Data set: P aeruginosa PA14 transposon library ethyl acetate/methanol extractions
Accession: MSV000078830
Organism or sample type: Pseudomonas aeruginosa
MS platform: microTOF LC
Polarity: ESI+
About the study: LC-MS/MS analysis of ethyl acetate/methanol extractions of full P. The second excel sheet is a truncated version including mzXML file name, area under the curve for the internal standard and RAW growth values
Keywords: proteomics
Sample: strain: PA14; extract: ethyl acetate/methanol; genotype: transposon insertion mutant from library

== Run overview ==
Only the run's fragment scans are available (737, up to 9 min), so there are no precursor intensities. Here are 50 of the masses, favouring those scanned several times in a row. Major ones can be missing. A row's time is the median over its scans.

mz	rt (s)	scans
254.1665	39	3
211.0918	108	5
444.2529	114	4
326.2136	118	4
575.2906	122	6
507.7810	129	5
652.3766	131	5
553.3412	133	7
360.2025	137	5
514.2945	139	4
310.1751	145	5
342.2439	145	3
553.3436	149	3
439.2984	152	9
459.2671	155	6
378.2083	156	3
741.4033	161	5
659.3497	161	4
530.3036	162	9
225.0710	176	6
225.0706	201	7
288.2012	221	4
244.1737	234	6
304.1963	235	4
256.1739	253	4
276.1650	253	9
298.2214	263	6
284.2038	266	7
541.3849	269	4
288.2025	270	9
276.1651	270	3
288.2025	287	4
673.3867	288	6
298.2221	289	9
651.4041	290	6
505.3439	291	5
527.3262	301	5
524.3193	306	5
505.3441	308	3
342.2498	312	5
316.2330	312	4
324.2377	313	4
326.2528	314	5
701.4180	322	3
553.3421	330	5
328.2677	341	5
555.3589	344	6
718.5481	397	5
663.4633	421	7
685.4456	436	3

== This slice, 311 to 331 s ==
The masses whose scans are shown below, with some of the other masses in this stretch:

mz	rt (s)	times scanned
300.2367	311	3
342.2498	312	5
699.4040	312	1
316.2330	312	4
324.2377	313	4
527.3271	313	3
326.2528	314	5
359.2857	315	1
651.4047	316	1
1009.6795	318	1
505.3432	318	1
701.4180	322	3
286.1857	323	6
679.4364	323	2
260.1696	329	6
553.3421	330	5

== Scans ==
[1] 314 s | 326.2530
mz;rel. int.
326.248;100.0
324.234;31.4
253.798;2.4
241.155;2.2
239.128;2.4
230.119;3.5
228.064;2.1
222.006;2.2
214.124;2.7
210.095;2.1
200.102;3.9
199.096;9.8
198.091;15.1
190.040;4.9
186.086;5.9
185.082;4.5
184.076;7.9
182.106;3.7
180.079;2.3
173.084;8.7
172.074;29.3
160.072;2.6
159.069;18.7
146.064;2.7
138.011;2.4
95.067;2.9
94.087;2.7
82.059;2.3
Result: Tentative composition C22H32NO+. Estimated probability 0.77.
Possible structures for C22H31NO [M+H]+ (probability):
3-[(E)-dodec-1-enyl]-2-methyl-1H-quinolin-4-one, CCCCCCCCCCC=Cc1c(C)[nH]c2ccccc2c1=O 14%
2-[(E)-tridec-4-enyl]-1H-quinolin-4-one, CCCCCCCCC=CCCCc1cc(=O)c2ccccc2[nH]1 7%
2-[(Z)-dodec-5-enyl]-1-methylquinolin-4-one, CCCCCCC=CCCCCc1cc(=O)c2ccccc2n1C 5%
2-[(E)-dodec-1-enyl]-1-methylquinolin-4-one, CCCCCCCCCCC=Cc1cc(=O)c2ccccc2n1C 4%
1-ethyl-2-[(E)-undec-1-enyl]quinolin-4-one, CCCCCCCCCC=Cc1cc(=O)c2ccccc2n1CC 3%
not listed 67%
Fragment ions:
326.248: C22H32NO+ precursor
214.124: C14H16NO+
198.091: C13H12NO+
184.076: C12H10NO+
172.074: C11H10NO+

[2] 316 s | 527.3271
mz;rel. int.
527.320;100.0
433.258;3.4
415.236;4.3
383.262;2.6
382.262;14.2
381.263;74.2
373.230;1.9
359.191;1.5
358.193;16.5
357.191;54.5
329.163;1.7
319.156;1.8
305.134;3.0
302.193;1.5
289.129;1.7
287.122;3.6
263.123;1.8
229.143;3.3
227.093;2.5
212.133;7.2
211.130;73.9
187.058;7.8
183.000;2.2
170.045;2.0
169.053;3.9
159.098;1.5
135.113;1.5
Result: Likely Rha-C10-C10, CCCCCCCC(CC(=O)O)OC(=O)CC(CCCCCCC)OC1OC(C)C(O)C(O)C1O or a close isomer (C26H48O9, [M+Na]+). Estimated probability 0.79.
Fragment ions:
527.320: C26H48NaO9+ precursor
415.236: C21H35O8+
211.130: C10H20NaO3+
187.058: C6H12NaO5+

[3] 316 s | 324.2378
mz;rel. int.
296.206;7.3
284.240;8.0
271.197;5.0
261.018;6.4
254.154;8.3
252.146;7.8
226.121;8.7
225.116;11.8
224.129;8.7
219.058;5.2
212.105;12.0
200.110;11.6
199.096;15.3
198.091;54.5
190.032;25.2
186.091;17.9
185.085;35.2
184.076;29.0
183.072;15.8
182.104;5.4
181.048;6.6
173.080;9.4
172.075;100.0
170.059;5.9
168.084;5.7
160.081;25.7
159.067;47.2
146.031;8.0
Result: Tentative composition C22H30NO+. Estimated probability 0.73.
Fragment ions:
254.154: C17H20NO+ (loss of C5H10)
226.121: C15H16NO+ (loss of C7H14)
212.105: C14H14NO+
198.091: C13H12NO+
186.091: C12H12NO+
184.076: C12H10NO+
172.075: C11H10NO+
170.059: C11H8NO+

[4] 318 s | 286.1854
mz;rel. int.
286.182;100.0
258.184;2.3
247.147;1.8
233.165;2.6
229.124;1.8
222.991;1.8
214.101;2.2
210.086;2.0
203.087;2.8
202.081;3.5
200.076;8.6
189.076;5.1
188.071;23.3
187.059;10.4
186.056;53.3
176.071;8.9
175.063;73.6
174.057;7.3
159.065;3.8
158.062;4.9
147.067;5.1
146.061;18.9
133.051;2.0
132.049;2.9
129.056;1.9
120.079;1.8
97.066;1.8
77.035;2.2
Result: Reads as calcium adduct ion (CaC17H28N+). Estimated probability 0.81.

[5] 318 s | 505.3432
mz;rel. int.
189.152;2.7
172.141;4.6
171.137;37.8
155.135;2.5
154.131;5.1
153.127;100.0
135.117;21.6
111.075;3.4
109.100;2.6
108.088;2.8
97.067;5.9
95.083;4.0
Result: Appears at about the same time as scan 2, and the two masses fit one molecule, C26H48O9, as [M+Na]+ there and [M+H]+ here. Likely Rha-C10-C10, CCCCCCCC(CC(=O)O)OC(=O)CC(CCCCCCC)OC1OC(C)C(O)C(O)C1O or a close isomer (C26H48O9, [M+H]+). Estimated probability 0.79. Class: Fatty Acyls.
Fragment ions:
171.137: C10H19O2+
153.127: C10H17O+
135.117: C10H15+
97.067: C6H9O+

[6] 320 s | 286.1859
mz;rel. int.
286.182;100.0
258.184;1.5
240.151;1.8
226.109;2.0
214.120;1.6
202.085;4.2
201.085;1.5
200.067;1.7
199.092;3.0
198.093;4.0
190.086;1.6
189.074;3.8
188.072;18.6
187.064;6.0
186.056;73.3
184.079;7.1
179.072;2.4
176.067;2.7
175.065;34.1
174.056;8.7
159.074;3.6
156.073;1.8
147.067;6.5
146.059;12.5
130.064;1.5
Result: Reads as calcium adduct ion (CaC15H29NNa+). Estimated probability 0.79.

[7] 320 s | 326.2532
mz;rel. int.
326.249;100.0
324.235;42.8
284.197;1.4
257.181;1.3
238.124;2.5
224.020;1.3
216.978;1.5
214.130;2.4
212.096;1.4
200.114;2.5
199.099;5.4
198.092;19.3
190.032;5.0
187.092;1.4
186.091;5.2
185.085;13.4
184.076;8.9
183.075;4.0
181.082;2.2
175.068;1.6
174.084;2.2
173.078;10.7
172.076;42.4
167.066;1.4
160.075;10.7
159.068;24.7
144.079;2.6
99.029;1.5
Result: Ion C22H32NO+, likely [M+H]+ of C22H31NO; structure open. Estimated probability 0.70.
Possible structures for C22H31NO [M+H]+ (probability):
3-[(E)-dodec-1-enyl]-2-methyl-1H-quinolin-4-one, CCCCCCCCCCC=Cc1c(C)[nH]c2ccccc2c1=O 14%
2-[(E)-tridec-4-enyl]-1H-quinolin-4-one, CCCCCCCCC=CCCCc1cc(=O)c2ccccc2[nH]1 7%
2-[(Z)-dodec-5-enyl]-1-methylquinolin-4-one, CCCCCCC=CCCCCc1cc(=O)c2ccccc2n1C 5%
2-[(E)-dodec-1-enyl]-1-methylquinolin-4-one, CCCCCCCCCCC=Cc1cc(=O)c2ccccc2n1C 4%
1-ethyl-2-[(E)-undec-1-enyl]quinolin-4-one, CCCCCCCCCC=Cc1cc(=O)c2ccccc2n1CC 3%
not listed 67%
Fragment ions:
326.249: C22H32NO+ precursor
198.092: C13H12NO+
184.076: C12H10NO+
172.076: C11H10NO+
160.075: C10H10NO+

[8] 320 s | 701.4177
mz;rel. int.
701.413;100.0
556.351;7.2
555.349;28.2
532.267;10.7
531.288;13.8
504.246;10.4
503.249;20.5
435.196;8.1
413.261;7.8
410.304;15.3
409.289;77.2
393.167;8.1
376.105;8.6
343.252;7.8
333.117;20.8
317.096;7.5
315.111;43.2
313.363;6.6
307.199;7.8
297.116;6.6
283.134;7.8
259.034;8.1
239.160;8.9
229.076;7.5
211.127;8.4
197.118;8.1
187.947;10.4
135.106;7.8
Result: Tentatively CCCCCCCCCC(CC(=O)O)OC(=O)CC(CCCCCCC)OC1OC(C)C(O)C(O)C1OC1OC(C)C(O)C(O)C1O or a related isomer (C34H62O13, [M+Na]+). A better scan would help confirm this. Estimated probability 0.52.
Possible structures for C34H62O13 [M+Na]+ (probability):
CCCCCCCCCC(CC(=O)O)OC(=O)CC(CCCCCCC)OC1OC(C)C(O)C(O)C1OC1OC(C)C(O)C(O)C1O 34%
not listed 66%
Fragment ions:
701.413: C34H62NaO13+ precursor
555.349: C28H52NaO9+
409.289: C22H42NaO5+
315.111: C14H19O8+
297.116: C11H21O9+
283.134: C18H19O3+
239.160: C12H24NaO3+
197.118: C11H17O3+

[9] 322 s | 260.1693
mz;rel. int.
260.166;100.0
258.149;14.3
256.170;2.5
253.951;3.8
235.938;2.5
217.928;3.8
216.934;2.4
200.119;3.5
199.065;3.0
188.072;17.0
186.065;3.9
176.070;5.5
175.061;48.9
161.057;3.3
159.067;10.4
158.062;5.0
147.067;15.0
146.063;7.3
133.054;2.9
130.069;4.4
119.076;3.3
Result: Ion C16H22NO2+, likely [M+H]+ of C16H21NO2; structure open. Estimated probability 0.75.
Possible structures for C16H21NO2 [M+H]+ (probability):
2-heptyl-3-hydroxy-4(1H)-Quinolone, CCCCCCCc1nc2ccccc2c(O)c1O 37%
not listed 63%
Fragment ions:
260.166: C16H22NO2+ precursor
188.072: C11H10NO2+ (loss of C5H12)
176.070: C10H10NO2+ (loss of C6H12)

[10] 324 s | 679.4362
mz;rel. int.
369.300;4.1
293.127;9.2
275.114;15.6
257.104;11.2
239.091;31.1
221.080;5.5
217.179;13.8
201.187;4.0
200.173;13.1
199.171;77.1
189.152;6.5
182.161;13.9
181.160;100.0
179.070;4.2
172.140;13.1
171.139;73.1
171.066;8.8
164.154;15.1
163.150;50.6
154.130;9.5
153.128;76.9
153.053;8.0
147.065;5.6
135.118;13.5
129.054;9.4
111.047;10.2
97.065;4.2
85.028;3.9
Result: Comes out with scan 8, and together they fit one molecule, C34H62O13, as [M+Na]+ there and [M+H]+ here. Tentatively CCCCCCCCCC(CC(=O)O)OC(=O)CC(CCCCCCC)OC1OC(C)C(O)C(O)C1OC1OC(C)C(O)C(O)C1O or a related isomer (C34H62O13, [M+H]+). Estimated probability 0.52.
Possible structures for C34H62O13 [M+H]+ (probability):
CCCCCCCCCC(CC(=O)O)OC(=O)CC(CCCCCCC)OC1OC(C)C(O)C(O)C1OC1OC(C)C(O)C(O)C1O 16%
CCCCCCCCCC(CC(=O)OC(CCCCCCC)CC(=O)O)OC1OC(C)C(O)C(O)C1OC1OC(C)C(O)C(O)C1O 14%
CCCCCCCCCC(CC(=O)O)OC(=O)CC(CCCCCCC)OC1OC(C)C(O)C(OC2OC(C)C(O)C(O)C2O)C1O 4%
not listed 66%
Fragment ions:
369.300: C22H41O4+
275.114: C12H19O7+
257.104: C12H17O6+
239.091: C12H15O5+
221.080: C12H13O4+
217.179: C12H25O3+
201.187: C12H25O2+
199.171: C12H23O2+
181.160: C12H21O+
179.070: C10H11O3+
171.139: C10H19O2+
171.066: C8H11O4+
163.150: C12H19+
153.128: C10H17O+
153.053: C8H9O3+
147.065: C6H11O4+
135.118: C10H15+
129.054: C6H9O3+
97.065: C6H9O+

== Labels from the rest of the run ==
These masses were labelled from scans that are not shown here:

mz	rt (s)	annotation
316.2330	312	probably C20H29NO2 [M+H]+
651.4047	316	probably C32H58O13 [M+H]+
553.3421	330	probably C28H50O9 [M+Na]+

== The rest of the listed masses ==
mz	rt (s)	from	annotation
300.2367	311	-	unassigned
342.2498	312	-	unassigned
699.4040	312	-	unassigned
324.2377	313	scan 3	tentatively C22H30NO+
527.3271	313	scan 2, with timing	probably [M+Na]+ of the molecule that gives 505.3432 (likely Rha-C10-C10 or an isomer)
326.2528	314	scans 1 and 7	probably C22H31NO [M+H]+
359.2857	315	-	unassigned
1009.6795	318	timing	probably [2M+H]+ of the molecule that gives 505.3432 (likely Rha-C10-C10 or an isomer)
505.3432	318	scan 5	likely Rha-C10-C10 or an isomer, C26H48O9 [M+H]+
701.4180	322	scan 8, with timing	probably [M+Na]+ of the molecule that gives 679.4364 (C34H62O13)
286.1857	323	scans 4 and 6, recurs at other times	probably a calcium adduct ion (perhaps background, or a peak's tail)
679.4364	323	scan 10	tentatively CCCCCCCCCC(CC(=O)O)OC(=O)CC(CCCCCCC)OC1OC(C)C(O)C(O)C1OC1OC(C)C(O)C(O)C1O or an isomer, C34H62O13 [M+H]+
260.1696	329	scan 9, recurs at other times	probably C16H21NO2 [M+H]+ (perhaps background, or a peak's tail)

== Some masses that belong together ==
- At 318 s, 3 masses probably come from one molecule, likely Rha-C10-C10 or an isomer (C26H48O9): 505.3432 [M+H]+, 527.3271 [M+Na]+ and 1009.6795 [2M+H]+.
- At 323 s, 2 masses probably come from one molecule, tentatively CCCCCCCCCC(CC(=O)O)OC(=O)CC(CCCCCCC)OC1OC(C)C(O)C(O)C1OC1OC(C)C(O)C(O)C1O or an isomer (C34H62O13): 679.4364 [M+H]+ and 701.4180 [M+Na]+.